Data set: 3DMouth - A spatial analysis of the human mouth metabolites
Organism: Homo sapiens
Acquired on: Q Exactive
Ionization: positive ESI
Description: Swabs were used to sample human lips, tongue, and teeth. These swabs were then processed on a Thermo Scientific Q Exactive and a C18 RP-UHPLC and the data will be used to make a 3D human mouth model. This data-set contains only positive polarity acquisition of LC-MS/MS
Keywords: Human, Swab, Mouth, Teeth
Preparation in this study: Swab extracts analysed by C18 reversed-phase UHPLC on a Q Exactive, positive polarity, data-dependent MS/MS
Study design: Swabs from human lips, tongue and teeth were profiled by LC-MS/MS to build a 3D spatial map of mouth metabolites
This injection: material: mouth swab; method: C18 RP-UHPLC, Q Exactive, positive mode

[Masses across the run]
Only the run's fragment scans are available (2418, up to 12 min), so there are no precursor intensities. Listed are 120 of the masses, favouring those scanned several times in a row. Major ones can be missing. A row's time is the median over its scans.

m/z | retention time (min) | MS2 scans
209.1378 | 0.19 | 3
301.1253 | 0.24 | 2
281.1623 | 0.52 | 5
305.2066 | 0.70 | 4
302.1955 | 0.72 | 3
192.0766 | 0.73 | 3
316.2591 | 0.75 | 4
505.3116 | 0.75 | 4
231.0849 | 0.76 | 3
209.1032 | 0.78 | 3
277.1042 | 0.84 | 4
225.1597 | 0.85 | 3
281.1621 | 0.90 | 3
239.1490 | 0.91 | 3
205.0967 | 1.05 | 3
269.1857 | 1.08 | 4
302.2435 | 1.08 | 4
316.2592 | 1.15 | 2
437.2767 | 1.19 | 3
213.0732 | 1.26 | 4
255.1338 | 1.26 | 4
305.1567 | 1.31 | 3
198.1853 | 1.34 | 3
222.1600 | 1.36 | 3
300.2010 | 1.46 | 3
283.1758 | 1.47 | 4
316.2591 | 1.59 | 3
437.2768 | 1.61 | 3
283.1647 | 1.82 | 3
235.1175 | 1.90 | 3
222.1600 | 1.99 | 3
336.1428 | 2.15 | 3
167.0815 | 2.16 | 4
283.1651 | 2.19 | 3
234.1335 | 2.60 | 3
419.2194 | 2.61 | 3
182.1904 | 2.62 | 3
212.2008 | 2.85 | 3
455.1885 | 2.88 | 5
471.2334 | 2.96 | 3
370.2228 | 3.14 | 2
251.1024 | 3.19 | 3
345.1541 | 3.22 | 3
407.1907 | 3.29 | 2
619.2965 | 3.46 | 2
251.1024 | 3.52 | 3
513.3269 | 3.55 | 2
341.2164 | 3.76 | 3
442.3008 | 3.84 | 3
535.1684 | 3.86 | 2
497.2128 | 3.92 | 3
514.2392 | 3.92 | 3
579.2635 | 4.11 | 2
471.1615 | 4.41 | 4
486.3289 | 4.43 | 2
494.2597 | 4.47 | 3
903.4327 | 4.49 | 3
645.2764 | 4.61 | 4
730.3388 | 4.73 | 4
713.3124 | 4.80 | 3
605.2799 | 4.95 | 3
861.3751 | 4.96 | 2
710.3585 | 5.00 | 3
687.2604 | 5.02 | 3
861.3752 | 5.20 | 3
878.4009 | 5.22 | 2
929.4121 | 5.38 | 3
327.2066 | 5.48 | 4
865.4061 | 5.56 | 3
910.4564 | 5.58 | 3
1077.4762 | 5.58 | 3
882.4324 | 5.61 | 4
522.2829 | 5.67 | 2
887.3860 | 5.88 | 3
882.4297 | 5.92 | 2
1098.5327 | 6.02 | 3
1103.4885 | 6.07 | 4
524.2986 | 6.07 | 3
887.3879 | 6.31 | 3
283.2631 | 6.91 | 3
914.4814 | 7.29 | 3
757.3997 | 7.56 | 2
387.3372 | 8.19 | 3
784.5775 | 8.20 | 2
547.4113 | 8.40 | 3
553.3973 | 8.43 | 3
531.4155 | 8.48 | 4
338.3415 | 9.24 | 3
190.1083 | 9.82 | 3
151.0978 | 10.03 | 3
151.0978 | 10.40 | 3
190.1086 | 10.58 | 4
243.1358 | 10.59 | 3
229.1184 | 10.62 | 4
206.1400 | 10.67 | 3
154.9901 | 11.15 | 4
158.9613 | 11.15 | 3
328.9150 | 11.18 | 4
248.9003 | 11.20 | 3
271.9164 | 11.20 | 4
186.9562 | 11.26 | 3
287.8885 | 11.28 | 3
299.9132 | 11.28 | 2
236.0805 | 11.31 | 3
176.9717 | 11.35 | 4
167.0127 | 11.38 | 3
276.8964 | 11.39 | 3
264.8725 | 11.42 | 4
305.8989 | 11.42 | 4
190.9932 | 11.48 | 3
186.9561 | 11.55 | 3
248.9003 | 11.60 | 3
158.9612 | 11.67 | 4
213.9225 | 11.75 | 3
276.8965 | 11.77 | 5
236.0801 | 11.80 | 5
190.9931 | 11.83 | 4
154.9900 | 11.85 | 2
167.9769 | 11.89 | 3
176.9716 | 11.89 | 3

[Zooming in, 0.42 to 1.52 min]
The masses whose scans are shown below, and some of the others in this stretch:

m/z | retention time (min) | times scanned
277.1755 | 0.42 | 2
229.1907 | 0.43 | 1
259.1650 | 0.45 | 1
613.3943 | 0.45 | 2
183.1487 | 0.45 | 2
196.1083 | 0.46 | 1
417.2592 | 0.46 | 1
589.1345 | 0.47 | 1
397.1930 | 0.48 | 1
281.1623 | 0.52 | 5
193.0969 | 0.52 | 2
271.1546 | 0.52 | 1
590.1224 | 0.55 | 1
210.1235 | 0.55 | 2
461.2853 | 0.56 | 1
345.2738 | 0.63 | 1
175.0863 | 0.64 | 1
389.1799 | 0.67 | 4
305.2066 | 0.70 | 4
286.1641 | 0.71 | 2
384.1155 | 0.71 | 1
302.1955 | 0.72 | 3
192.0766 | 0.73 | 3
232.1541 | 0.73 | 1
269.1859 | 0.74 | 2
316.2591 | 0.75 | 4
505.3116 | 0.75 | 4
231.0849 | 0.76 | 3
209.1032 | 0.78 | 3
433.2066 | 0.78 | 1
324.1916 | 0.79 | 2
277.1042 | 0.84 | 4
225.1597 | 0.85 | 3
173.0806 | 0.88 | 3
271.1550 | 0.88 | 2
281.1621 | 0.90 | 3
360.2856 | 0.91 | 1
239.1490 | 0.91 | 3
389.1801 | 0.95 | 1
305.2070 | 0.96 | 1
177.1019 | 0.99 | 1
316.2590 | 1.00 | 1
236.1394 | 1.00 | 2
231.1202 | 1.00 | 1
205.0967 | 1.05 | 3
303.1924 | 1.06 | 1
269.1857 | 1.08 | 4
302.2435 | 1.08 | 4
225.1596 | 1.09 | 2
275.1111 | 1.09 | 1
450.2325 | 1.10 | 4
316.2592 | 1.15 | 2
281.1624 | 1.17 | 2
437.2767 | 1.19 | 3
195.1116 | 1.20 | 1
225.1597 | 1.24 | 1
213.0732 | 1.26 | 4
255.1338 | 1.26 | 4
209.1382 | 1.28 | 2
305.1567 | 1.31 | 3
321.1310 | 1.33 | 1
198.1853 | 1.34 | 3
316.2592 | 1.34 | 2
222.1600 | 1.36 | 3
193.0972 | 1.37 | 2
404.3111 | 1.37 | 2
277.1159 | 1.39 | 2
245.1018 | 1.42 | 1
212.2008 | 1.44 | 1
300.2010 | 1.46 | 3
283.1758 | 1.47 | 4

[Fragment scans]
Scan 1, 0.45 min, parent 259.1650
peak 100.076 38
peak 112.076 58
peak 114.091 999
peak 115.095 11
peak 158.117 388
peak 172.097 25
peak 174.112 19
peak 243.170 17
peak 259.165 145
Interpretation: Ion C12H23N2O4+, likely [M+H]+ of C12H22N2O4; structure open. (p = 0.78).
Fragment ions: 259.165 = C12H23N2O4+ (precursor); 158.117 = C8H16NO2+; 114.091 = C6H12NO+; 112.076 = C6H10NO+

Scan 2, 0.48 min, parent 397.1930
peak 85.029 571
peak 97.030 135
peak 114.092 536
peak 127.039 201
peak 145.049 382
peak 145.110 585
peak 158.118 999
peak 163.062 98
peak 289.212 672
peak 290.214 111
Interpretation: Fragments with one fitting formula: 114.092 C6H12NO+, 85.029 C4H5O2+.

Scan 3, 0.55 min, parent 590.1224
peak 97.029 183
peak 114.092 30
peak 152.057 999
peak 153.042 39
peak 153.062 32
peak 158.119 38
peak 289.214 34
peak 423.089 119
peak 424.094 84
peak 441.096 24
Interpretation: Ion C19H25N7O13P+, likely [M+H]+ of C19H24N7O13P; structure open. (p = 0.81). Class: Purine nucleotides.
Chance of each structure for C19H24N7O13P [M+H]+: Nc1nc2c(ncn2C2OC(COP(=O)(O)OC3C(CO)OC(n4ccc(=O)[nH]c4=O)C3O)C(O)C2O)c(=O)[nH]1, p=0.11; Nc1nc2c(ncn2C2OC(CO)C(OP(=O)(O)OCC3OC(n4ccc(=O)[nH]c4=O)C(O)C3O)C2O)c(=O)[nH]1, p=0.10; Nc1nc2c(ncn2C2OC(COP(=O)(O)OCC3OC(n4ccc(=O)[nH]c4=O)C(O)C3O)C(O)C2O)c(=O)[nH]1, p=0.07; N=c1nc(O)c2ncn(C3OC(COP(=O)(O)OC4C(O)C(CO)OC4n4ccc(O)nc4=O)C(O)C3O)c2[nH]1, p=0.03; not listed, p=0.69
Fragment ions: 97.029 = C5H5O2+

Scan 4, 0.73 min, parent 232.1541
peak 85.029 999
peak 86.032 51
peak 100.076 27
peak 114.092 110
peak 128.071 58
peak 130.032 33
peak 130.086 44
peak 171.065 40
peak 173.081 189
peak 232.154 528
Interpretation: Lipid: CAR 4:0 (C11H21NO4, [M+H]+).
Fragment ions: 232.154 = C11H22NO4+ (precursor); 173.081 = C8H13O4+ (loss of C3H9N); 130.086 = C6H12NO2+; 128.071 = C6H10NO2+; 114.092 = C6H12NO+; 85.029 = C4H5O2+

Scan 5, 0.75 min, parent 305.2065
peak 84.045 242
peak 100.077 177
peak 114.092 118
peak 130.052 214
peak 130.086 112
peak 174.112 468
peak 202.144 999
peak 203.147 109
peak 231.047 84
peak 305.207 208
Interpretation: Fragments with one fitting formula: 84.045 C4H6NO+. Possible markers: 84.045 (glutamate or glutamine fragment). Ranked ion formulas (unconfirmed): C14H29N2O5+ 0.40.

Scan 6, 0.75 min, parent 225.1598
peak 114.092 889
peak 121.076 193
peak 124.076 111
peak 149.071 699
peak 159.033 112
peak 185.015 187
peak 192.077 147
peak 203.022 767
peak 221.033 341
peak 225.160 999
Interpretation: Ion C12H21N2O2+, likely [M+H]+ of C12H20N2O2; structure open. Some main peaks are unassigned, so the spectrum may be mixed.

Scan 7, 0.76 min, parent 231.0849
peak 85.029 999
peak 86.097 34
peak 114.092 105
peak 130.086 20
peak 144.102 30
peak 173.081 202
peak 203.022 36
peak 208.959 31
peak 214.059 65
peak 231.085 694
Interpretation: Ion C9H12N4NaO2+, likely [M+Na]+ of C9H12N4O2; structure open. This scan alone may not settle the call. (p = 0.82).
Fragment ions: 231.085 = C9H12N4NaO2+ (precursor); 214.059 = C9H9N3NaO2+ (loss of NH3); 173.081 = C7H10N4Na+ (loss of C2H2O2); 114.092 = C6H12NO+; 85.029 = C4H5O2+

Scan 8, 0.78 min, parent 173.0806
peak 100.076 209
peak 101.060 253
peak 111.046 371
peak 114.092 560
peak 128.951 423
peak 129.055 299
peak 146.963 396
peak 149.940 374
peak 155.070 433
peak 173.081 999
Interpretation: Ion formula probably C8H13O4+. Some main peaks are unassigned, so the spectrum may be mixed.

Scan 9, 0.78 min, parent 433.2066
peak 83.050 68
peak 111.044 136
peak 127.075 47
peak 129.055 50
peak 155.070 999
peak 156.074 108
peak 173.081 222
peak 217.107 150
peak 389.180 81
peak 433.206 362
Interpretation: Tentatively 1,4,7,14,17,20-hexaoxacyclohexacosane-8,13,21,26-tetrone, O=C1CCCCC(=O)OCCOCCOC(=O)CCCCC(=O)OCCOCCO1 (C20H32O10, [M+H]+). (p = 0.67).
Chance of each structure for C20H32O10 [M+H]+: 1,4,7,14,17,20-hexaoxacyclohexacosane-8,13,21,26-tetrone, O=C1CCCCC(=O)OCCOCCOC(=O)CCCCC(=O)OCCOCCO1, p=0.67; not listed, p=0.33
Fragment ions: 433.206 = C20H33O10+ (precursor); 389.180 = C18H29O9+ (loss of C2H4O); 217.107 = C10H17O5+; 173.081 = C8H13O4+; 129.055 = C6H9O3+; 127.075 = C7H11O2+; 111.044 = C6H7O2+; 83.050 = C5H7O+

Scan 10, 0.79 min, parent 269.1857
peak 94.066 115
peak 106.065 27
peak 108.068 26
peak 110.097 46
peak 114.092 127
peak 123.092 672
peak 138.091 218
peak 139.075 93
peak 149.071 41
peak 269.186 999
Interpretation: Composition C14H25N2O3+; not identified further. This scan alone may not settle the call. (p = 0.93).
Fragment ions: 269.186 = C14H25N2O3+ (precursor); 139.075 = C8H11O2+; 138.091 = C8H12NO+; 123.092 = C7H11N2+; 114.092 = C6H12NO+; 110.097 = C7H12N+; 94.066 = C6H8N+

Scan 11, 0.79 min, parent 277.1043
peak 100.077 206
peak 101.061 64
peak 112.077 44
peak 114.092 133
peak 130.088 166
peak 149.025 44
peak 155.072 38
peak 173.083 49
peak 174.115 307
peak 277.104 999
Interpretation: Fragments with one fitting formula: 114.092 C6H12NO+.

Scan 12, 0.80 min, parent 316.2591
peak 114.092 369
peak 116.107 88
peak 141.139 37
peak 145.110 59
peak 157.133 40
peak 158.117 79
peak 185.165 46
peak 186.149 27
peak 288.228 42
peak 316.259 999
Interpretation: Precursor loses C2H4 to 288.228. Fragments with one fitting formula: 141.139 C8H17N2+. Ranked ion formulas (unconfirmed): C16H34N3O3+ 0.40.

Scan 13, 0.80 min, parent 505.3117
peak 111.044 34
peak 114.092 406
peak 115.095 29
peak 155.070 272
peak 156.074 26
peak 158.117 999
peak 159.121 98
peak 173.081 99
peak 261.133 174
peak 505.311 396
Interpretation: Ion formula probably C24H45N2O9+. (p = 0.50).
Fragment ions: 505.311 = C24H45N2O9+ (precursor); 261.133 = C12H21O6+; 173.081 = C8H13O4+; 158.117 = C8H16NO2+; 114.092 = C6H12NO+

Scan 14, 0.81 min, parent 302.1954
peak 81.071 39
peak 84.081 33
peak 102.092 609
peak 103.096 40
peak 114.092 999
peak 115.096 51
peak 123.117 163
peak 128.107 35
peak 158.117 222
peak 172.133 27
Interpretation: Ion C15H28NO5+, likely [M+H]+ of C15H27NO5; structure open. This scan alone may not settle the call. (p = 0.71).
Chance of each structure for C15H27NO5 [M+H]+: CC1(C)CC(OC(=O)CCC(=O)O)CC(C)(C)N1CCO, p=0.46; CC1(C)CC(O)CC(C)(C)N1CCOC(=O)CCC(=O)O, p=0.03; CCON1C(C)(C)CC(OC(=O)CCC(=O)O)CC1(C)C, p=0.03; not listed, p=0.48
Fragment ions: 158.117 = C8H16NO2+; 123.117 = C9H15+; 114.092 = C6H12NO+; 102.092 = C5H12NO+

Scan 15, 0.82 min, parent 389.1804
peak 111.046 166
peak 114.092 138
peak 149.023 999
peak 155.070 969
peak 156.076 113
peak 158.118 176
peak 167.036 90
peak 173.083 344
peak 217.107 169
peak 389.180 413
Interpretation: Ion formula probably C18H29O9+. This ion alone may not settle the call. (p = 0.87).
Fragment ions: 389.180 = C18H29O9+ (precursor); 217.107 = C10H17O5+; 149.023 = C8H5O3+

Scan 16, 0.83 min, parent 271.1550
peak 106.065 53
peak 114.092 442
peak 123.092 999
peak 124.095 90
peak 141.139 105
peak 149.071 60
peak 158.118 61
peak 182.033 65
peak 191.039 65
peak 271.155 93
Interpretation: Ion C15H19N4O+, likely [M+H]+ of C15H18N4O; structure open. (p = 0.71).
Chance of each structure for C15H18N4O [M+H]+: 1,3-bis(5-amino-2-methylphenyl)urea, Cc1ccc(N)cc1NC(=O)Nc1cc(N)ccc1C, p=0.36; 1,3-bis(3-amino-4-methylphenyl)urea, Cc1ccc(NC(=O)Nc2ccc(C)c(N)c2)cc1N, p=0.09; 1,3-bis(3-amino-2-methylphenyl)urea, Cc1c(N)cccc1NC(=O)Nc1cccc(N)c1C, p=0.04; not listed, p=0.51
Fragment ions: 271.155 = C15H19N4O+ (precursor); 149.071 = C8H9N2O+; 123.092 = C7H11N2+; 114.092 = C6H12NO+; 106.065 = C7H8N+

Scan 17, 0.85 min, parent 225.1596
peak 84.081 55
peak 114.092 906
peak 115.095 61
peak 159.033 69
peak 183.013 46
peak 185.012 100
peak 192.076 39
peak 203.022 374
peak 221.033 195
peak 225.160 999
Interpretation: Ion C12H21N2O2+, likely [M+H]+ of C12H20N2O2; structure open. This scan alone may not settle the call. (p = 0.77).
Fragment ions: 225.160 = C12H21N2O2+ (precursor); 114.092 = C6H12NO+; 84.081 = C5H10N+

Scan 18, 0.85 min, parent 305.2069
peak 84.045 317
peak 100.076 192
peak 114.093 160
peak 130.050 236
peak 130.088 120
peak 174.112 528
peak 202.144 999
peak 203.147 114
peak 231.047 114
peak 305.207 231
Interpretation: Ranked ion formulas (unconfirmed): C14H29N2O5+ 0.90. The first would be C14H28N2O5 as [M+H]+. Assuming C14H29N2O5+: peaks explained: 202.144 C10H20NO3+, 174.112 C8H16NO3+, 130.050 C5H8NO3+, 100.076 C5H10NO+, 84.045 C4H6NO+.

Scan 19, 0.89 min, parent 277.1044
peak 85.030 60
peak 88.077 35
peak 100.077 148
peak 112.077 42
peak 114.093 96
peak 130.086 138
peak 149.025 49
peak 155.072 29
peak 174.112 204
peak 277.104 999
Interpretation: Ion formula probably C10H22KO6+. This ion alone may not settle the call.

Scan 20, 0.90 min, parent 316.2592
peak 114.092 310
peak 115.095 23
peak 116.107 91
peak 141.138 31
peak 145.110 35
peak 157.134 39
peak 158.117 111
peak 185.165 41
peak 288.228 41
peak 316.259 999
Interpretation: Precursor loses C2H4 to 288.228. Fragments with one fitting formula: 141.138 C8H17N2+. Ranked ion formulas (unconfirmed): C16H34N3O3+ 0.41.

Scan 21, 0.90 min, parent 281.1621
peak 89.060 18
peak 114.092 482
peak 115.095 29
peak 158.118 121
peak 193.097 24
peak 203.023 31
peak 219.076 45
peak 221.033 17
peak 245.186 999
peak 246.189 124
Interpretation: Precursor loses HCl to 245.186. Fragments with one fitting formula: 114.092 C6H12NO+.

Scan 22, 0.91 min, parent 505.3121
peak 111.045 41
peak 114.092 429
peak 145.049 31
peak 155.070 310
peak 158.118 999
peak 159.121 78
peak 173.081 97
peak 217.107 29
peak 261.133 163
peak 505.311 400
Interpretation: Ion formula probably C24H45N2O9+. (p = 0.50).
Fragment ions: 505.311 = C24H45N2O9+ (precursor); 261.133 = C12H21O6+; 173.081 = C8H13O4+; 158.118 = C8H16NO2+; 114.092 = C6H12NO+; 111.045 = C6H7O2+

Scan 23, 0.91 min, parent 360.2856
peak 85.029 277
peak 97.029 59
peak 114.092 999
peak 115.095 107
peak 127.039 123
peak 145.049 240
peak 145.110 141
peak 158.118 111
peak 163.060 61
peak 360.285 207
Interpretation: Ranked ion formulas (unconfirmed): C18H38N3O4+ 0.70. Assuming C18H38N3O4+: assigned ions: 158.118 C8H16NO2+, 145.049 C6H9O4+, 127.039 C6H7O3+, 114.092 C6H12NO+, 97.029 C5H5O2+, 85.029 C4H5O2+.

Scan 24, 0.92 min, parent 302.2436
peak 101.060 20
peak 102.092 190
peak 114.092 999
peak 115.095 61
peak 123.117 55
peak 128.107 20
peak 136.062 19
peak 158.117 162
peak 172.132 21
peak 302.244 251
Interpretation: Ranked ion formulas (unconfirmed): C15H32N3O3+ 0.76. The first would be C15H31N3O3 as [M+H]+. Assuming C15H32N3O3+: assigned ions: 158.117 C8H16NO2+, 123.117 C9H15+, 114.092 C6H12NO+, 102.092 C5H12NO+.

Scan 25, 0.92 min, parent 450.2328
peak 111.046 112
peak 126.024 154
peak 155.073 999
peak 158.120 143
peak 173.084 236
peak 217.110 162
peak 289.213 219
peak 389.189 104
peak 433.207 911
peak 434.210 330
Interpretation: Ion formula probably C20H36NO10+. This scan alone may not settle the call. (p = 0.79).
Fragment ions: 433.207 = C20H33O10+ (loss of NH3); 217.110 = C13H15NO2+•; 173.084 = C11H11NO+•

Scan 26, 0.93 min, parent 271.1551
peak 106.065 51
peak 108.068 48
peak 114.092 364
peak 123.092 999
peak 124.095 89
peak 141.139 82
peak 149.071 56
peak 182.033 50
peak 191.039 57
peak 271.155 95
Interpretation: Ion C15H19N4O+, likely [M+H]+ of C15H18N4O; structure open. (p = 0.71).
Chance of each structure for C15H18N4O [M+H]+: 1,3-bis(5-amino-2-methylphenyl)urea, Cc1ccc(N)cc1NC(=O)Nc1cc(N)ccc1C, p=0.36; 1,3-bis(3-amino-4-methylphenyl)urea, Cc1ccc(NC(=O)Nc2ccc(C)c(N)c2)cc1N, p=0.09; 1,3-bis(3-amino-2-methylphenyl)urea, Cc1c(N)cccc1NC(=O)Nc1cccc(N)c1C, p=0.04; not listed, p=0.51
Fragment ions: 271.155 = C15H19N4O+ (precursor); 149.071 = C8H9N2O+; 123.092 = C7H11N2+; 114.092 = C6H12NO+; 106.065 = C7H8N+

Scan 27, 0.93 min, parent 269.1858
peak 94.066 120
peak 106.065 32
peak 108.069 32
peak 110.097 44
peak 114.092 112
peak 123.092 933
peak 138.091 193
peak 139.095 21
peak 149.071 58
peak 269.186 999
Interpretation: Composition C14H25N2O3+; not identified further. This scan alone may not settle the call. (p = 0.93).
Fragment ions: 269.186 = C14H25N2O3+ (precursor); 138.091 = C8H12NO+; 123.092 = C7H11N2+; 114.092 = C6H12NO+; 110.097 = C7H12N+; 94.066 = C6H8N+

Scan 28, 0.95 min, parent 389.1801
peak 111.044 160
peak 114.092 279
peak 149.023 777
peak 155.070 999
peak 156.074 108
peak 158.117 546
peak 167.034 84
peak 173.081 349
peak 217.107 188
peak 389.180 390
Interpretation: Tentatively 1,4,7,14,17-pentaoxacyclotricosane-8,13,18,23-tetrone, O=C1CCCCC(=O)OCCOC(=O)CCCCC(=O)OCCOCCO1 (C18H28O9, [M+H]+). (p = 0.63).
Chance of each structure for C18H28O9 [M+H]+: 1,4,7,14,17-pentaoxacyclotricosane-8,13,18,23-tetrone, O=C1CCCCC(=O)OCCOC(=O)CCCCC(=O)OCCOCCO1, p=0.63; not listed, p=0.37
Fragment ions: 389.180 = C18H29O9+ (precursor); 217.107 = C10H17O5+; 173.081 = C8H13O4+; 167.034 = C8H7O4+; 149.023 = C8H5O3+; 111.044 = C6H7O2+

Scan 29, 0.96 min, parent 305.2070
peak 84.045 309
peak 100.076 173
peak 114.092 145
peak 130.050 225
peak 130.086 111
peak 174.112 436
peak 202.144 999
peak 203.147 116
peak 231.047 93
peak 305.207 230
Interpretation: Ranked ion formulas (unconfirmed): C14H29N2O5+ 0.93. The first would be C14H28N2O5 as [M+H]+. Assuming C14H29N2O5+: fragment formulas: 202.144 C10H20NO3+, 174.112 C8H16NO3+, 130.086 C6H12NO2+, 130.050 C5H8NO3+, 114.092 C6H12NO+, 100.076 C5H10NO+, 84.045 C4H6NO+.

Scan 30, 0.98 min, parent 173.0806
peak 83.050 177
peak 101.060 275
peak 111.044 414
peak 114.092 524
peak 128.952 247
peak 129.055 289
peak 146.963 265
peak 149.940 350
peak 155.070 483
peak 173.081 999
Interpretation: Ion formula probably C8H13O4+.

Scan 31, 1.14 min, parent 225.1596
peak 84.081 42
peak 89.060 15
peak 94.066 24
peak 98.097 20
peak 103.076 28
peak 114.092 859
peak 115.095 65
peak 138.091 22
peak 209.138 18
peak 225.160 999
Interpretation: Ion C12H21N2O2+, likely [M+H]+ of C12H20N2O2; structure open. (p = 0.97).
Fragment ions: 225.160 = C12H21N2O2+ (precursor); 114.092 = C6H12NO+; 84.081 = C5H10N+

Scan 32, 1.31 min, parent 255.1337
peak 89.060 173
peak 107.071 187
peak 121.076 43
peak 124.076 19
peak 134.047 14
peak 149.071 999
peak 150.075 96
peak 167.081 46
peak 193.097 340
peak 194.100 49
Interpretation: Composition C12H19N2O4+; not identified further. (p = 1.00). Class: Benzene and substituted derivatives.
Fragment ions: 193.097 = C10H13N2O2+ (loss of C2H6O2); 167.081 = C8H11N2O2+ (loss of C4H8O2); 149.071 = C8H9N2O+; 121.076 = C7H9N2+; 107.071 = C4H11O3+; 89.060 = C4H9O2+

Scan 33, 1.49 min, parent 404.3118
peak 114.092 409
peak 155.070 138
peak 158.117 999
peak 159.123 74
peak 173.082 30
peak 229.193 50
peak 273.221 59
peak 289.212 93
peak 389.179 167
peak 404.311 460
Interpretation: Fragments with one fitting formula: 114.092 C6H12NO+. Ranked ion formulas (unconfirmed): C20H42N3O5+ 0.23.

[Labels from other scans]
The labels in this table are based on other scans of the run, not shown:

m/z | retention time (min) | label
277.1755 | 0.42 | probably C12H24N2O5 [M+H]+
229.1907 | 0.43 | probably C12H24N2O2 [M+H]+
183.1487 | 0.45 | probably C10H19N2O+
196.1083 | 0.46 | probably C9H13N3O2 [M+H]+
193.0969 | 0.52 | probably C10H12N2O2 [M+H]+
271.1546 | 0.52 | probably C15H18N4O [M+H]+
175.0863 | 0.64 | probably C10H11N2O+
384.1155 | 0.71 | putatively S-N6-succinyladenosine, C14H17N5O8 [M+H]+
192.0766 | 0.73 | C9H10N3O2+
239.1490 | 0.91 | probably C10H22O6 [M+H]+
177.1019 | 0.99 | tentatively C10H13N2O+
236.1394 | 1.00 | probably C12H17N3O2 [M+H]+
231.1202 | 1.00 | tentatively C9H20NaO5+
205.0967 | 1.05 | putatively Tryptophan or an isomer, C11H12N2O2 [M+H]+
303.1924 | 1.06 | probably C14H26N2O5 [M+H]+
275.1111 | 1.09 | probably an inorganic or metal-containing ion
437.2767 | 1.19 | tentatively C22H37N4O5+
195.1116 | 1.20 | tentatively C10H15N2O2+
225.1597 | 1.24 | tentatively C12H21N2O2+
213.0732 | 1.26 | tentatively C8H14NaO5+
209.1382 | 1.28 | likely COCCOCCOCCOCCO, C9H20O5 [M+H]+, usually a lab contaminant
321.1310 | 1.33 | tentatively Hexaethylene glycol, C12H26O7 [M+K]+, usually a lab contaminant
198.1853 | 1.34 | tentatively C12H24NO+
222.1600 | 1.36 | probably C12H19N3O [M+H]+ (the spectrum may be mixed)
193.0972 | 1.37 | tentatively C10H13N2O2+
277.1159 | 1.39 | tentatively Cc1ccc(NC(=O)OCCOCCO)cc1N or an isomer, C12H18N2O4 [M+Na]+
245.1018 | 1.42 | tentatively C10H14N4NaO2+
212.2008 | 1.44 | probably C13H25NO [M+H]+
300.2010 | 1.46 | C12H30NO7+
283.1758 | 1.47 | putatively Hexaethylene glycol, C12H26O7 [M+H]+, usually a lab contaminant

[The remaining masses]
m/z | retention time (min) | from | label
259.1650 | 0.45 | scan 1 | probably C12H22N2O4 [M+H]+
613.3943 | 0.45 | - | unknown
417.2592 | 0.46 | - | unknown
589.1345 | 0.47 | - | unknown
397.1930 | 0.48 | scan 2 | unknown
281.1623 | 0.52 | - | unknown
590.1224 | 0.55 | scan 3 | probably C19H24N7O13P [M+H]+
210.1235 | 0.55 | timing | probably [M+NH4]+ of the molecule that gives 193.0969 (C10H12N2O2)
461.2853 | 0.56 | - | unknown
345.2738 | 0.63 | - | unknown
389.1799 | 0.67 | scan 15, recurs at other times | tentatively C18H29O9+ (perhaps background, or a peak's tail)
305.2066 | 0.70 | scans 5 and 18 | unknown
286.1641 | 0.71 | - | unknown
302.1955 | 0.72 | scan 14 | probably C15H27NO5 [M+H]+
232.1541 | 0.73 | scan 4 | CAR 4:0, C11H21NO4 [M+H]+
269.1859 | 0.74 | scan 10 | probably C14H25N2O3+
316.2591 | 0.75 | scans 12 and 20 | unknown
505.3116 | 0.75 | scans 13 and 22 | tentatively C24H45N2O9+
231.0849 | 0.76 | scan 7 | probably C9H12N4O2 [M+Na]+
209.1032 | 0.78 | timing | probably [M+H]+ of the molecule that gives 231.0849 (C9H12N4O2)
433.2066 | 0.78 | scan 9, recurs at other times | tentatively 1,4,7,14,17,20-hexaoxacyclohexacosane-8,13,21,26-tetrone, C20H32O10 [M+H]+, usually a lab contaminant (perhaps background, or a peak's tail)
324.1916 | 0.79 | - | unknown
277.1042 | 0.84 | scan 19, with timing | probably [M+K]+ of the molecule that gives 239.1490 (C10H22O6)
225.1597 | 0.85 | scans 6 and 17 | probably C12H20N2O2 [M+H]+ (the spectrum may be mixed)
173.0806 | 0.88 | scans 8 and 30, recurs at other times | tentatively C8H13O4+ (the spectrum may be mixed) (perhaps background, or a peak's tail)
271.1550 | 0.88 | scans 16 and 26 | probably C15H18N4O [M+H]+
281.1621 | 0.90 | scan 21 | unknown
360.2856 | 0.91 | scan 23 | unknown
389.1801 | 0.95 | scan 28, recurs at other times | tentatively 1,4,7,14,17-pentaoxacyclotricosane-8,13,18,23-tetrone, C18H28O9 [M+H]+, usually a lab contaminant (perhaps background, or a peak's tail)
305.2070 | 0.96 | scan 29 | unknown
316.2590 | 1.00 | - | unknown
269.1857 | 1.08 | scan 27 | probably C14H25N2O3+
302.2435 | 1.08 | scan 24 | unknown
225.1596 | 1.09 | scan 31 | probably C12H20N2O2 [M+H]+
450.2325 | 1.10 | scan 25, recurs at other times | tentatively C20H36NO10+ (perhaps background, or a peak's tail)
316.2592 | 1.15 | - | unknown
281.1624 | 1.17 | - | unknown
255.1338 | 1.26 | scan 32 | C12H19N2O4+
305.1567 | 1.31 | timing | probably [M+Na]+ of the molecule that gives 321.1310 (tentatively Hexaethylene glycol), usually a lab contaminant
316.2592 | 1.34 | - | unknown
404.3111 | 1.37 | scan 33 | unknown

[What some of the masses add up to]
- At 0.52 min, 2 masses probably come from one molecule, C10H12N2O2: 193.0969 [M+H]+ and 210.1235 [M+NH4]+.
- At 0.76 min, 2 masses probably come from one molecule, C9H12N4O2: 231.0849 [M+Na]+ and 209.1032 [M+H]+.
- At 0.91 min, 2 masses probably come from one molecule, C10H22O6: 239.1490 [M+H]+ and 277.1042 [M+K]+.
- At 1.33 min, 2 masses probably come from one molecule, tentatively Hexaethylene glycol (C12H26O7), usually a lab contaminant: 321.1310 [M+K]+ and 305.1567 [M+Na]+.